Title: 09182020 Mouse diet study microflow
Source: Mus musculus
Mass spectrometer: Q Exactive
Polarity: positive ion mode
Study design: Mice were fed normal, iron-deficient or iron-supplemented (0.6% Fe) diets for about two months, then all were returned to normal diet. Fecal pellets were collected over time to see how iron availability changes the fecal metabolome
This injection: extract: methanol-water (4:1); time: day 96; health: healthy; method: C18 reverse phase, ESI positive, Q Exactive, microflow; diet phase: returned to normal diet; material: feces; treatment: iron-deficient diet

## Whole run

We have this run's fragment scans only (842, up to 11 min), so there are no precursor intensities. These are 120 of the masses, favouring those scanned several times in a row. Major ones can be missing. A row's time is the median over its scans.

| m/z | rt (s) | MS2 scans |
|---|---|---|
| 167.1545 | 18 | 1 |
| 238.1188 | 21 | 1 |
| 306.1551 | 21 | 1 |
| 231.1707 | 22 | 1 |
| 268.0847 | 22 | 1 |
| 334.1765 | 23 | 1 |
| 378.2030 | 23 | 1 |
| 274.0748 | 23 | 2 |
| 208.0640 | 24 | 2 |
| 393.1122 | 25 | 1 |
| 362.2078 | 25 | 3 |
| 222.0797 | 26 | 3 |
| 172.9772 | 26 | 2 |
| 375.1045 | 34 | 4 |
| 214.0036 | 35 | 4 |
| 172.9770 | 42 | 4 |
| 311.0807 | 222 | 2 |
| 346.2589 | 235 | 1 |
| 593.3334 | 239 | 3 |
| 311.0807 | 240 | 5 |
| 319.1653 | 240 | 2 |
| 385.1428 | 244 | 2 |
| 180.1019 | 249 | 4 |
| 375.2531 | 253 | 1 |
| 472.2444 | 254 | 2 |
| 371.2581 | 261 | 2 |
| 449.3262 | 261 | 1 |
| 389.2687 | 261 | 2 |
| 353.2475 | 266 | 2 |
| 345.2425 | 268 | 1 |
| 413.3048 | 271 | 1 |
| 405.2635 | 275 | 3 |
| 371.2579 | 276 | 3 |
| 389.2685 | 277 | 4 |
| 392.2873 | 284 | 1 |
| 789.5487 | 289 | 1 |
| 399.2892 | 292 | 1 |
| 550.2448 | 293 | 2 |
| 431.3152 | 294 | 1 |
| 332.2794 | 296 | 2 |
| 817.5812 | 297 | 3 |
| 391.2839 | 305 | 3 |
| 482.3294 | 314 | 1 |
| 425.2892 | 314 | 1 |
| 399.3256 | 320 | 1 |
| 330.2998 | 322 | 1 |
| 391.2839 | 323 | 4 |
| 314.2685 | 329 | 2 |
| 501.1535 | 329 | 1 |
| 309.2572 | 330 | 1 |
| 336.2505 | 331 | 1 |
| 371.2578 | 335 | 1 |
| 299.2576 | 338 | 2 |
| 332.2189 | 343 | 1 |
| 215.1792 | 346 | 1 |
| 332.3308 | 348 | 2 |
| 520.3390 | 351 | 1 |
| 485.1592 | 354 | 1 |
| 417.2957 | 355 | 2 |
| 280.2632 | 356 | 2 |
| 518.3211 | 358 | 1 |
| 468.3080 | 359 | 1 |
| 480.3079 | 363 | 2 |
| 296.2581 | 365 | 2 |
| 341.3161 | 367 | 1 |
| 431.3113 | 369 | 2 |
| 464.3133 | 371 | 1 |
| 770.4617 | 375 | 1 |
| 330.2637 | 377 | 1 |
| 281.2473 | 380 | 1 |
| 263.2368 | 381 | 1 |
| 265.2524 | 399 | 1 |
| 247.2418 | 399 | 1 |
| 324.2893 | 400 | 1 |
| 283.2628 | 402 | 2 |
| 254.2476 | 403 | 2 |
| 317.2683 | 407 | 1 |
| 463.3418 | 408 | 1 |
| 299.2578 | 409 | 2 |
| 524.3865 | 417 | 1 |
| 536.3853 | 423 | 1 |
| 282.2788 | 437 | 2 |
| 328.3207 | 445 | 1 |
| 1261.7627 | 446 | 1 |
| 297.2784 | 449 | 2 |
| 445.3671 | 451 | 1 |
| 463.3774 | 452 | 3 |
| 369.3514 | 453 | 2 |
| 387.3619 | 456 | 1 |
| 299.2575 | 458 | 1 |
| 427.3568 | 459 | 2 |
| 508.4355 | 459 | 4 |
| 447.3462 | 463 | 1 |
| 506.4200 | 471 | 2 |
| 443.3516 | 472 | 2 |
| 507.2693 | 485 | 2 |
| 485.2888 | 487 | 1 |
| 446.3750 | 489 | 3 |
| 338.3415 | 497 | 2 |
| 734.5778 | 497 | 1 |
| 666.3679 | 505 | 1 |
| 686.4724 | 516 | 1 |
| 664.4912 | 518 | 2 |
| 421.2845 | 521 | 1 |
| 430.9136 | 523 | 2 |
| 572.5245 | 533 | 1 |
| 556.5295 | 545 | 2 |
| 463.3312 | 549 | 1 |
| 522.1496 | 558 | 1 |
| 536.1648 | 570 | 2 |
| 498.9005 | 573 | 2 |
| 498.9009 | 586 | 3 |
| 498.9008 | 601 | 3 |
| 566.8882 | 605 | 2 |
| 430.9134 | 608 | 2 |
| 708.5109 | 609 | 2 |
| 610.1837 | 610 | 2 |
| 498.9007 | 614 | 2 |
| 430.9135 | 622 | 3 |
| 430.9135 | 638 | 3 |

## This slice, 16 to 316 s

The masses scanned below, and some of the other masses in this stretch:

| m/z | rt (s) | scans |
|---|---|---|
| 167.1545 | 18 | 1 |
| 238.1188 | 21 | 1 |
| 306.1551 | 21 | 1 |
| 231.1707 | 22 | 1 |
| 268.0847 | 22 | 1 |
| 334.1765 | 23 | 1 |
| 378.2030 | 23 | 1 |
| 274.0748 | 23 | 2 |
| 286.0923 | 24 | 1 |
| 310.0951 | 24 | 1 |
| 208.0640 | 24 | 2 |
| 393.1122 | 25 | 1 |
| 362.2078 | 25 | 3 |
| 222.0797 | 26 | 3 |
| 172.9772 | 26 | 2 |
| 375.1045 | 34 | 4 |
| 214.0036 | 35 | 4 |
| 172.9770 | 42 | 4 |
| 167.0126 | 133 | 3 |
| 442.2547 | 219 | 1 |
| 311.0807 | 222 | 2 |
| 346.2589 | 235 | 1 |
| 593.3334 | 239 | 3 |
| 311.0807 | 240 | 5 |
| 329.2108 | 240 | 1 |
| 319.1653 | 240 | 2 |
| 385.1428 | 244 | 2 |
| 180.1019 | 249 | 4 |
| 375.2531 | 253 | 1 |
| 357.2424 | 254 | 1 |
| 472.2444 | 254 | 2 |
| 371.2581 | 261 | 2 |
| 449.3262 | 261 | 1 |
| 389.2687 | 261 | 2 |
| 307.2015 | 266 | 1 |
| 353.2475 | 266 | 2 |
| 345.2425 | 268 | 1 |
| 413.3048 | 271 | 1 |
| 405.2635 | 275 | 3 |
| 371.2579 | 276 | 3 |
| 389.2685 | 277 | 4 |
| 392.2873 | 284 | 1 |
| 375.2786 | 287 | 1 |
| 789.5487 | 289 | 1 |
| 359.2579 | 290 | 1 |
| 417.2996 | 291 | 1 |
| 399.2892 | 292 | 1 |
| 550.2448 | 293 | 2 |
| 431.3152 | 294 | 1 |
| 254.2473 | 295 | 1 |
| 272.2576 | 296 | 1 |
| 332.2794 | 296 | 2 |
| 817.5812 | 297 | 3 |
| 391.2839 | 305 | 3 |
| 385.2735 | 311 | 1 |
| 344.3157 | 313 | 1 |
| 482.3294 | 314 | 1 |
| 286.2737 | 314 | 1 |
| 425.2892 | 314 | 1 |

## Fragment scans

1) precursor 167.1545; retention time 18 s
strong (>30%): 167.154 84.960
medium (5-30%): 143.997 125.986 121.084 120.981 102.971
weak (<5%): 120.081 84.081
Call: Tentative composition C10H19N2+. The call may need more than this one scan. Some main peaks are unassigned, so the spectrum may be mixed.

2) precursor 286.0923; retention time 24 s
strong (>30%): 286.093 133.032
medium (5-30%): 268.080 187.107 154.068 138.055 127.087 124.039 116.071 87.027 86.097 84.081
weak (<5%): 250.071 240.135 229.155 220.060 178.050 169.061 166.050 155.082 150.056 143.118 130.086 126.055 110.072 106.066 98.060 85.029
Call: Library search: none. No confident formula. Fragments with one fitting formula: 138.055 C7H8NO2+, 127.087 C6H11N2O+, 124.039 C6H6NO2+, 116.071 C5H10NO2+, 86.097 C5H12N+, 84.081 C5H10N+.

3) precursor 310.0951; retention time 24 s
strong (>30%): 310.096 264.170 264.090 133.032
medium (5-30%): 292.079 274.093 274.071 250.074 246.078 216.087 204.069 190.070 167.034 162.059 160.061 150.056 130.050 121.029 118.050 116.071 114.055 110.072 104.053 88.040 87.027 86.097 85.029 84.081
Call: Likely formula C11H19NO7S ([M+H]+, ion C11H20NO7S+).
Possible structures for C11H19NO7S [M+H]+ (probability):
- CSCCC(NC(CC(O)CC(=O)O)C(=O)O)C(=O)O (in silico), p=7%
- CSCCC(NC(CCC(O)C(=O)O)C(=O)O)C(=O)O (in silico), p=4%
- CSCCC(NC(C(=O)O)C(O)CCC(=O)O)C(=O)O (in silico), p=3%
- not listed, p=86%
Peaks:
- 84.081 C5H10N+
- 85.029 C4H5O2+
- 86.097 C5H12N+
- 87.027 C4H7S+
- 88.040 C3H6NO2+
- 104.053 C4H10NS+
- 114.055 C5H8NO2+
- 116.071 C5H10NO2+
- 118.050 C4H8NO3+
- 121.029 C7H5O2+
- 130.050 C5H8NO3+
- 133.032 C5H9O2S+
- 160.061 C6H10NO4+
- 162.059 C6H12NO2S+
- 167.034 C8H7O4+
- 204.069 C8H14NO3S+
- 216.087 C9H14NO5+
- 250.074 C9H16NO5S+
- 264.090 C10H18NO5S+
- 274.093 C11H16NO7+
- 310.096 C11H20NO7S+ (precursor)

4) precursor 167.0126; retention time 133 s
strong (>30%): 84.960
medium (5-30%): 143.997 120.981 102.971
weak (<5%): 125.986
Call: Likely calcium adduct ion: CaC5H7N2O2+.

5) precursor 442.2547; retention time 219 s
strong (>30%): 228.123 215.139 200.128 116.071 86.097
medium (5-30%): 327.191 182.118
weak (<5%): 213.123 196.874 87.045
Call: Likely formula C21H35N3O7 ([M+H]+, ion C21H36N3O7+).
Possible structures for C21H35N3O7 [M+H]+ (probability):
- CC(C)CC(NC(=O)CCCC(=O)O)C(=O)NC(C(=O)N1CCCC1C(=O)O)C(C)C (in silico), p=7%
- CCC(C)C(NC(=O)CCCC(=O)O)C(=O)NC(C(=O)N1CCCC1C(=O)O)C(C)C (in silico), p=4%
- COC(=O)CCC(=O)NC(CC(C)C)C(=O)NC(C(=O)N1CCCC1C(=O)O)C(C)C, p=4%
- not listed, p=85%
Peaks:
- 86.097 C5H12N+
- 116.071 C5H10NO2+
- 182.118 C10H16NO2+
- 200.128 C10H18NO3+
- 215.139 C10H19N2O3+
- 228.123 C11H18NO4+
- 327.191 C16H27N2O5+

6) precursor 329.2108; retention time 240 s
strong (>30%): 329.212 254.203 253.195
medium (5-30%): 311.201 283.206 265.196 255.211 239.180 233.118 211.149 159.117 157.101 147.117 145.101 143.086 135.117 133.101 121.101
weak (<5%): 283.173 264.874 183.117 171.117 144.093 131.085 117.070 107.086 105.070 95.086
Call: Ion formula C21H29O3+; adduct and structure open.
Peaks:
- 95.086 C7H11+
- 105.070 C8H9+
- 107.086 C8H11+
- 117.070 C9H9+
- 121.101 C9H13+
- 131.085 C10H11+
- 133.101 C10H13+
- 135.117 C10H15+
- 143.086 C11H11+
- 145.101 C11H13+
- 147.117 C11H15+
- 157.101 C12H13+
- 159.117 C12H15+
- 171.117 C13H15+
- 183.117 C14H15+
- 211.149 C16H19+
- 233.118 C14H17O3+
- 239.180 C18H23+
- 253.195 C19H25+
- 254.203 C19H26+•
- 255.211 C19H27+
- 265.196 C20H25+
- 283.206 C20H27O+
- 311.201 C21H27O2+
- 329.212 C21H29O3+ (precursor)

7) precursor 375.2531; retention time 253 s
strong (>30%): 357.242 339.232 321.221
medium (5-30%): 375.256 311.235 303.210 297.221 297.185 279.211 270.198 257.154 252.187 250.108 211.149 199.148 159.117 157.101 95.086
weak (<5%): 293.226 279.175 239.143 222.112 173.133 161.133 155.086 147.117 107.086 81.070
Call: Level 3: related to the [M+H-2H2O]+ ion of 3alpha,6beta,7beta,12alpha-Tetrahydroxy-5beta-cholan-24-oic Acid, CC(CCC(=O)O)C1CCC2C3C(O)C(O)C4CC(O)CCC4(C)C3CC(O)C12C, with -CH2 (-14.0157 Da). That gives C23H35O4+. The scaffold is a hypothesis.
Peaks:
- 81.070 C6H9+
- 95.086 C7H11+
- 107.086 C8H11+
- 147.117 C11H15+
- 155.086 C12H11+
- 157.101 C12H13+
- 159.117 C12H15+
- 173.133 C13H17+
- 199.148 C15H19+
- 211.149 C16H19+
- 252.187 C19H24+•
- 293.226 C22H29+
- 297.185 C20H25O2+
- 321.221 C23H29O+
- 339.232 C23H31O2+
- 357.242 C23H33O3+
- 375.256 C23H35O4+ (precursor)

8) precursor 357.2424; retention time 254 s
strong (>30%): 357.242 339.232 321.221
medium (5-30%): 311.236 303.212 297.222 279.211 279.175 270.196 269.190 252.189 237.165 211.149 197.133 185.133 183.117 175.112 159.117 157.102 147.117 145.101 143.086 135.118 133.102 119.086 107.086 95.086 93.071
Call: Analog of 9-acetyl-17-hydroxy-10,14-dimethyl-20-oxahexacyclo[11.9.0.0<2,10>.0<4,9>.0<14, 19>.0<19,21>]docosane (CC(=O)C12CCCCC1CC1C3CC4OC45CC(O)CCC5(C)C3CCC12C); mass difference -30.0470, -C2H6. That gives C23H32O3 ([M+H]+). The link is tentative.
Peaks:
- 93.071 C7H9+
- 95.086 C7H11+
- 107.086 C8H11+
- 119.086 C9H11+
- 133.102 C10H13+
- 135.118 C10H15+
- 143.086 C11H11+
- 145.101 C11H13+
- 147.117 C11H15+
- 157.102 C12H13+
- 159.117 C12H15+
- 175.112 C12H15O+
- 183.117 C14H15+
- 185.133 C14H17+
- 197.133 C15H17+
- 211.149 C16H19+
- 279.211 C21H27+
- 297.222 C21H29O+
- 303.212 C23H27+
- 321.221 C23H29O+
- 339.232 C23H31O2+
- 357.242 C23H33O3+ (precursor)

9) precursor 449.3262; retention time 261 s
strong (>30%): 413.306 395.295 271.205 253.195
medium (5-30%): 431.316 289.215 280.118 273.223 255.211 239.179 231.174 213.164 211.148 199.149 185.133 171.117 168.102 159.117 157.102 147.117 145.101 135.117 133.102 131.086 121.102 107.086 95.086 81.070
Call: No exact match. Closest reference: 2b-Hydroxycholate, CC(CCC(=O)O)C1CCC2C3C(O)CC4CC(O)C(O)CC4(C)C3CC(O)C12C ([M+H-H2O]+ 407.2792), shifted by +42.0470 (+C3H6). That gives C27H45O5+. The formula is firmer than the structure.
Peaks:
- 95.086 C7H11+
- 107.086 C8H11+
- 121.102 C9H13+
- 131.086 C10H11+
- 133.102 C10H13+
- 145.101 C11H13+
- 147.117 C11H15+
- 157.102 C12H13+
- 159.117 C12H15+
- 171.117 C13H15+
- 185.133 C14H17+
- 199.149 C15H19+
- 211.148 C16H19+
- 213.164 C16H21+
- 255.211 C19H27+
- 271.205 C19H27O+
- 395.295 C27H39O2+
- 413.306 C27H41O3+

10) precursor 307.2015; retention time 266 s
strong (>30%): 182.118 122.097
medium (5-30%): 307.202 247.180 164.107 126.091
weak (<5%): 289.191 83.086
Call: Tentative composition C17H27N2O3+.
Peaks:
- 122.097 C8H12N+
- 126.091 C7H12NO+
- 164.107 C10H14NO+
- 182.118 C10H16NO2+
- 247.180 C15H23N2O+
- 307.202 C17H27N2O3+ (precursor)

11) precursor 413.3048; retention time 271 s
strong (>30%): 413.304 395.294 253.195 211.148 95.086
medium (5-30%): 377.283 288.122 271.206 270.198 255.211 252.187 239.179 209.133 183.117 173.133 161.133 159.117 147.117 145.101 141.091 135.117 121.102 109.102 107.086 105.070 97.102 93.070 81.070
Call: Ion formula C27H41O3+; adduct and structure open. Likely class: Steroids and steroid derivatives.
Peaks:
- 81.070 C6H9+
- 93.070 C7H9+
- 95.086 C7H11+
- 97.102 C7H13+
- 105.070 C8H9+
- 107.086 C8H11+
- 109.102 C8H13+
- 121.102 C9H13+
- 135.117 C10H15+
- 141.091 C8H13O2+
- 145.101 C11H13+
- 147.117 C11H15+
- 159.117 C12H15+
- 161.133 C12H17+
- 173.133 C13H17+
- 183.117 C14H15+
- 209.133 C16H17+
- 211.148 C16H19+
- 239.179 C18H23+
- 252.187 C19H24+•
- 253.195 C19H25+
- 255.211 C19H27+
- 270.198 C19H26O+•
- 271.206 C19H27O+
- 395.294 C27H39O2+
- 413.304 C27H41O3+ (precursor)

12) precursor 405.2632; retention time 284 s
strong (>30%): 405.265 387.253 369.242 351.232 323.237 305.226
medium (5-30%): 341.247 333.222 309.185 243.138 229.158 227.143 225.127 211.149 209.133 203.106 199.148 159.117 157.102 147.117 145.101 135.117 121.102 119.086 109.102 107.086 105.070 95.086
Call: Tentative: 3a-7,12-diketo-cholanic-acid (C24H36O5, [M+H]+), CC(CCC(=O)O)C1CCC2C3C(=O)CC4CC(O)CCC4(C)C3CC(=O)C12C, or a close isomer.
Peaks:
- 95.086 C7H11+
- 105.070 C8H9+
- 107.086 C8H11+
- 109.102 C8H13+
- 119.086 C9H11+
- 121.102 C9H13+
- 145.101 C11H13+
- 147.117 C11H15+
- 157.102 C12H13+
- 159.117 C12H15+
- 199.148 C15H19+
- 209.133 C16H17+
- 211.149 C16H19+
- 227.143 C16H19O+
- 243.138 C16H19O2+
- 305.226 C23H29+
- 309.185 C21H25O2+
- 323.237 C23H31O+
- 333.222 C24H29O+
- 351.232 C24H31O2+
- 369.242 C24H33O3+
- 387.253 C24H35O4+
- 405.265 C24H37O5+ (precursor)

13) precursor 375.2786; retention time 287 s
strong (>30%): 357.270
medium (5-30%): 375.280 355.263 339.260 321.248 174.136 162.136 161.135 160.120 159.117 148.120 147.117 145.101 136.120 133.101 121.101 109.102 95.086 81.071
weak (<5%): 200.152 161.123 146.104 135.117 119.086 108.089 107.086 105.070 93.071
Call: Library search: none. Candidate ion formulas, none certain: C18H39N4O2S+, score 0.58. Top candidate: [M+H]+ of C18H38N4O2S. Under C18H39N4O2S+: peaks explained: 357.270 C18H37N4OS+, 159.117 C12H15+, 147.117 C11H15+, 145.101 C11H13+, 135.117 C10H15+, 133.101 C10H13+, 121.101 C9H13+, 119.086 C9H11+, 109.102 C8H13+, 107.086 C8H11+, 105.070 C8H9+, 95.086 C7H11+, 93.071 C7H9+, 81.071 C6H9+. Losses from the precursor: H2O to 357.270.

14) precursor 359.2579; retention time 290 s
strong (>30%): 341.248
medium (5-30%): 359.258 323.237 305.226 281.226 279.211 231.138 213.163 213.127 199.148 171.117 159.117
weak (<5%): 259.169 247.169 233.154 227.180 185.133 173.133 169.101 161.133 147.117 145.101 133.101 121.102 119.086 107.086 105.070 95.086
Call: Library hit: CC(CC(=O)O)C1CCC2C3C(O)CC4CC(O)CCC4(C)C3CC(O)C12C; C23H38O5; [M+H-2H2O]+.
Peaks:
- 105.070 C8H9+
- 107.086 C8H11+
- 119.086 C9H11+
- 121.102 C9H13+
- 133.101 C10H13+
- 145.101 C11H13+
- 147.117 C11H15+
- 159.117 C12H15+
- 161.133 C12H17+
- 169.101 C13H13+
- 171.117 C13H15+
- 173.133 C13H17+
- 185.133 C14H17+
- 199.148 C15H19+
- 213.127 C15H17O+
- 213.163 C16H21+
- 227.180 C17H23+
- 231.138 C15H19O2+
- 233.154 C15H21O2+
- 247.169 C16H23O2+
- 279.211 C21H27+
- 281.226 C21H29+
- 305.226 C23H29+
- 323.237 C23H31O+
- 341.248 C23H33O2+
- 359.258 C23H35O3+ (precursor)

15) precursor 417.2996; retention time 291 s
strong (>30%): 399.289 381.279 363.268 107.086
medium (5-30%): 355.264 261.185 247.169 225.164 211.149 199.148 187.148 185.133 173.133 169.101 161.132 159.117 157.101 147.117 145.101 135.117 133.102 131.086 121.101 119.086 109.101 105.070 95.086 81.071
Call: Level 3: related to the [M+H]+ ion of 3a,7k-chenodeoxy-cholic-acid, CC(CCC(=O)O)C1CCC2C3C(=O)CC4CC(O)CCC4(C)C3CCC12C, with +C2H2 (+26.0157 Da). Formula C26H40O4, [M+H]+. Suggests C2H2 more (two carbons and a double bond). Treat the relationship as a lead only.
Peaks:
- 81.071 C6H9+
- 95.086 C7H11+
- 105.070 C8H9+
- 107.086 C8H11+
- 109.101 C8H13+
- 119.086 C9H11+
- 121.101 C9H13+
- 131.086 C10H11+
- 133.102 C10H13+
- 135.117 C10H15+
- 145.101 C11H13+
- 147.117 C11H15+
- 157.101 C12H13+
- 159.117 C12H15+
- 161.132 C12H17+
- 169.101 C13H13+
- 173.133 C13H17+
- 185.133 C14H17+
- 187.148 C14H19+
- 199.148 C15H19+
- 211.149 C16H19+
- 225.164 C17H21+
- 247.169 C16H23O2+
- 261.185 C17H25O2+
- 355.264 C24H35O2+
- 363.268 C26H35O+
- 381.279 C26H37O2+
- 399.289 C26H39O3+

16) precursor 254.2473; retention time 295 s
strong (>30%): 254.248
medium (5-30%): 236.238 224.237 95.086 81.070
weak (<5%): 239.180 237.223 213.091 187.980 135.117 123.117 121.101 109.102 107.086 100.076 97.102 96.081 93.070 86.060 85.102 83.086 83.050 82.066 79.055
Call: Ion formula C16H32NO+; adduct and structure open.
Peaks:
- 79.055 C6H7+
- 81.070 C6H9+
- 82.066 C5H8N+
- 83.050 C5H7O+
- 83.086 C6H11+
- 85.102 C6H13+
- 86.060 C4H8NO+
- 93.070 C7H9+
- 95.086 C7H11+
- 96.081 C6H10N+
- 97.102 C7H13+
- 100.076 C5H10NO+
- 107.086 C8H11+
- 109.102 C8H13+
- 121.101 C9H13+
- 123.117 C9H15+
- 135.117 C10H15+
- 224.237 C15H30N+
- 236.238 C16H30N+
- 237.223 C16H29O+
- 254.248 C16H32NO+ (precursor)

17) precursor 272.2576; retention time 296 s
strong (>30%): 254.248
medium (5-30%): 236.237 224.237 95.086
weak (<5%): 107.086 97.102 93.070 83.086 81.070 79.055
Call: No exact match. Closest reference: 1-(hydroxyamino)pentadecan-2-ol, CCCCCCCCCCCCCC(O)CNO ([M+H]+ 260.2584), shifted by +12.0000 (+C). Likely C16H33NO2, observed as [M+H]+. The scaffold is a hypothesis.
Peaks:
- 79.055 C6H7+
- 81.070 C6H9+
- 83.086 C6H11+
- 93.070 C7H9+
- 95.086 C7H11+
- 97.102 C7H13+
- 107.086 C8H11+
- 224.237 C15H30N+
- 236.237 C16H30N+
- 254.248 C16H32NO+

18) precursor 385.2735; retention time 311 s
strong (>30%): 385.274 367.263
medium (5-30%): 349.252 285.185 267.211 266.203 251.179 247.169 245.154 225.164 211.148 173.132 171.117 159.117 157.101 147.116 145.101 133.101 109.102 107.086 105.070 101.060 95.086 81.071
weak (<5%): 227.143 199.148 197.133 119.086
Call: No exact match. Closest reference: cholic acid, CC(CCC(=O)O)C1CCC2C3C(O)CC4CC(O)CCC4(C)C3CC(O)C12C ([M+H-2H2O]+ 373.2737), shifted by +12.0000 (+C). Ion formula C25H37O3+. The formula is firmer than the structure.
Peaks:
- 81.071 C6H9+
- 95.086 C7H11+
- 101.060 C5H9O2+
- 105.070 C8H9+
- 107.086 C8H11+
- 109.102 C8H13+
- 119.086 C9H11+
- 133.101 C10H13+
- 145.101 C11H13+
- 147.116 C11H15+
- 157.101 C12H13+
- 159.117 C12H15+
- 171.117 C13H15+
- 173.132 C13H17+
- 197.133 C15H17+
- 199.148 C15H19+
- 211.148 C16H19+
- 225.164 C17H21+
- 227.143 C16H19O+
- 245.154 C16H21O2+
- 247.169 C16H23O2+
- 266.203 C20H26+•
- 267.211 C20H27+
- 285.185 C19H25O2+
- 349.252 C25H33O+
- 367.263 C25H35O2+
- 385.274 C25H37O3+ (precursor)

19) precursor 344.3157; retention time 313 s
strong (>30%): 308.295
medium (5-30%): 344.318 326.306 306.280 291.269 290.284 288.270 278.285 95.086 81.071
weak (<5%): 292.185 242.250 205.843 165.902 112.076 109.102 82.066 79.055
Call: Likely formula C20H41NO3 ([M+H]+, ion C20H42NO3+).
Peaks:
- 81.071 C6H9+
- 95.086 C7H11+
- 278.285 C19H36N+
- 291.269 C20H35O+
- 308.295 C20H38NO+
- 326.306 C20H40NO2+
- 344.318 C20H42NO3+ (precursor)

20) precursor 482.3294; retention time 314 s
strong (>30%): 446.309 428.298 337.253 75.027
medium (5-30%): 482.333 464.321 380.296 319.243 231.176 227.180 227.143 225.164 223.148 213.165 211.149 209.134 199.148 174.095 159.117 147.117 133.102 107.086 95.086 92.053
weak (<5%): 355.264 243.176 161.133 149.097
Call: Likely formula C27H47NO4S ([M+H]+, ion C27H48NO4S+).
Possible structures for C27H47NO4S [M+H]+ (probability):
- CSCCNC(=O)CCC(C)C1CCC2C3C(O)CC4CC(O)CCC4(C)C3CC(O)C12C, p=45%
- CSCCNC(=O)CCC(C)C1CCC2C3C(O)C(O)C4CC(O)CCC4(C)C3CCC12C, p=14%
- CSCCNC(=O)CCC(C)C1C(O)CC2C3C(O)CC4CC(O)CCC4(C)C3CCC21C (in silico), p=3%
- not listed, p=38%
Peaks:
- 75.027 C3H7S+
- 92.053 C3H10NS+
- 95.086 C7H11+
- 107.086 C8H11+
- 133.102 C10H13+
- 147.117 C11H15+
- 149.097 C10H13O+
- 159.117 C12H15+
- 161.133 C12H17+
- 174.095 C8H16NOS+
- 199.148 C15H19+
- 209.134 C16H17+
- 211.149 C16H19+
- 223.148 C17H19+
- 225.164 C17H21+
- 227.143 C16H19O+
- 227.180 C17H23+
- 231.176 C16H23O+
- 319.243 C24H31+
- 337.253 C24H33O+
- 355.264 C24H35O2+
- 380.296 C26H38NO+
- 428.298 C27H42NOS+
- 446.309 C27H44NO2S+
- 464.321 C27H46NO3S+
- 482.333 C27H48NO4S+ (precursor)

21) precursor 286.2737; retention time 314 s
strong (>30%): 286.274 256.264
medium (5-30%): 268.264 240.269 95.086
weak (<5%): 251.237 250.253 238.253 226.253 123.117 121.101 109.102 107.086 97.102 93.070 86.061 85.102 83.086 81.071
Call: Ion formula C17H36NO2+; adduct and structure open.
Peaks:
- 81.071 C6H9+
- 83.086 C6H11+
- 86.061 C4H8NO+
- 95.086 C7H11+
- 109.102 C8H13+
- 226.253 C15H32N+
- 238.253 C16H32N+
- 240.269 C16H34N+
- 250.253 C17H32N+
- 256.264 C16H34NO+
- 268.264 C17H34NO+
- 286.274 C17H36NO2+ (precursor)

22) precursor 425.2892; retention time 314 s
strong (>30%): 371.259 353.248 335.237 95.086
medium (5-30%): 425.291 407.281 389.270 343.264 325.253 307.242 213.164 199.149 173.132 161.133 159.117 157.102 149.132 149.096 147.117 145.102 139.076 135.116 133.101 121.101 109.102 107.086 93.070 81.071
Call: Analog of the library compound (CC(CCC(=O)O)C1CCC2C3C(=O)C(O)C4CC(O)CCC4(C)C3CCC12C); mass difference +18.0106, +H2O. That gives C24H41O6+. Most simply water added: a hydrated form, or a less dehydrated ion of the same compound, position undetermined. Treat the relationship as a lead only.
Peaks:
- 81.071 C6H9+
- 93.070 C7H9+
- 95.086 C7H11+
- 107.086 C8H11+
- 109.102 C8H13+
- 121.101 C9H13+
- 133.101 C10H13+
- 135.116 C10H15+
- 145.102 C11H13+
- 147.117 C11H15+
- 149.096 C10H13O+
- 149.132 C11H17+
- 157.102 C12H13+
- 159.117 C12H15+
- 161.133 C12H17+
- 173.132 C13H17+
- 199.149 C15H19+
- 307.242 C23H31+
- 325.253 C23H33O+
- 335.237 C24H31O+
- 343.264 C23H35O2+
- 353.248 C24H33O2+
- 371.259 C24H35O3+
- 389.270 C24H37O4+
- 407.281 C24H39O5+
- 425.291 C24H41O6+ (precursor)

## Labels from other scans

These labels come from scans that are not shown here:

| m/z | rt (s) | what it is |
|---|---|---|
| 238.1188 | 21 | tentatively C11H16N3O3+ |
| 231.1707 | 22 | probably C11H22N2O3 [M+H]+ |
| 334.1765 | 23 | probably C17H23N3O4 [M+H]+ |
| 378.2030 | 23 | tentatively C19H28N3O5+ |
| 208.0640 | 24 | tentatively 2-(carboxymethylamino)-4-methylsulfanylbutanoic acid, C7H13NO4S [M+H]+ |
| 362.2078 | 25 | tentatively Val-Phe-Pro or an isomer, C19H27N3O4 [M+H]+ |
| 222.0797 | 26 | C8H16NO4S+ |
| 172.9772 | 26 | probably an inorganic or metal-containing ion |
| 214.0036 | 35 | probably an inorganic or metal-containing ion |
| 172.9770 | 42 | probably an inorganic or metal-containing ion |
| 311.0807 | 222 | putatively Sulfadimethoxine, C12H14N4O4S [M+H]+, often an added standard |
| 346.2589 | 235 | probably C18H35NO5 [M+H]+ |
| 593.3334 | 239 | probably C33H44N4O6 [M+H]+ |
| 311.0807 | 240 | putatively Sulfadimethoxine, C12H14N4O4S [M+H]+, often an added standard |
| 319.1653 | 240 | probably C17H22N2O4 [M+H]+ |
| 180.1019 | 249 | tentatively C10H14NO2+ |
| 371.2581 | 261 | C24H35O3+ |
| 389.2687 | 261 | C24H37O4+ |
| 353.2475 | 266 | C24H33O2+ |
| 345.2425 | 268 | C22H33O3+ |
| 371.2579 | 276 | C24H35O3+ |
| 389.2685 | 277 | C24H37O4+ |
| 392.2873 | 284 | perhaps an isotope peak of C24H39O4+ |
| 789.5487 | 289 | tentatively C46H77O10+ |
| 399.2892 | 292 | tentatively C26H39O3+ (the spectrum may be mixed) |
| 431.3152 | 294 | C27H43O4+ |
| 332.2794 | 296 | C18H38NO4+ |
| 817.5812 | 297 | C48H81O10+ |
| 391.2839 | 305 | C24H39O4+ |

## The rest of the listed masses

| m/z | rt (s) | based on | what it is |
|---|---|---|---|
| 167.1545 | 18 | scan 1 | tentatively C10H19N2+ (the spectrum may be mixed) |
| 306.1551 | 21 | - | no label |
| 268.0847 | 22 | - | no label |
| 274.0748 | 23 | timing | probably [M+H-2H2O]+ of the molecule that gives 310.0951 (C11H19NO7S) |
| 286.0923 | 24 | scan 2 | no label |
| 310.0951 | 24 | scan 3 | probably C11H19NO7S [M+H]+ |
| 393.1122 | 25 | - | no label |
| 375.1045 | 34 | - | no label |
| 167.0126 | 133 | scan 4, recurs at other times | probably a calcium adduct ion (perhaps background, or a peak's tail) |
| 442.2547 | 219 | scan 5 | probably C21H35N3O7 [M+H]+ |
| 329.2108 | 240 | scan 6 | C21H29O3+ |
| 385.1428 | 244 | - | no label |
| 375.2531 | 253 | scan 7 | C23H35O4+ |
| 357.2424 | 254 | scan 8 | probably C23H32O3 [M+H]+ |
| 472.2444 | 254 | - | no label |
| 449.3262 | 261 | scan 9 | C27H45O5+ |
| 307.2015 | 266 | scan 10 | tentatively C17H27N2O3+ |
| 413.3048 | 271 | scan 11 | C27H41O3+ |
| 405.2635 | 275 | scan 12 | tentatively 3a-7,12-diketo-cholanic-acid or an isomer, C24H36O5 [M+H]+ |
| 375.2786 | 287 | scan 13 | no label |
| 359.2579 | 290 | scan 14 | putatively CC(CC(=O)O)C1CCC2C3C(O)CC4CC(O)CCC4(C)C3CC(O)C12C, C23H38O5 [M+H-2H2O]+ |
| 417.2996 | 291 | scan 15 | probably C26H40O4 [M+H]+ |
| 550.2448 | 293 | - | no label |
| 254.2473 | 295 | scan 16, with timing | probably [M+H-H2O]+ of the molecule that gives 272.2576 (C16H33NO2) |
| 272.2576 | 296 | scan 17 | probably C16H33NO2 [M+H]+ |
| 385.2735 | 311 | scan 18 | C25H37O3+ |
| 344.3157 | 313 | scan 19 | probably C20H41NO3 [M+H]+ |
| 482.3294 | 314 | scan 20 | probably C27H47NO4S [M+H]+ |
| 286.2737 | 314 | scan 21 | C17H36NO2+ |
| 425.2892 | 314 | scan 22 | C24H41O6+ |

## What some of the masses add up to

- At 24 s, 2 masses probably come from one molecule, C11H19NO7S: 310.0951 [M+H]+ and 274.0748 [M+H-2H2O]+.
- At 296 s, 2 masses probably come from one molecule, C16H33NO2: 272.2576 [M+H]+ and 254.2473 [M+H-H2O]+.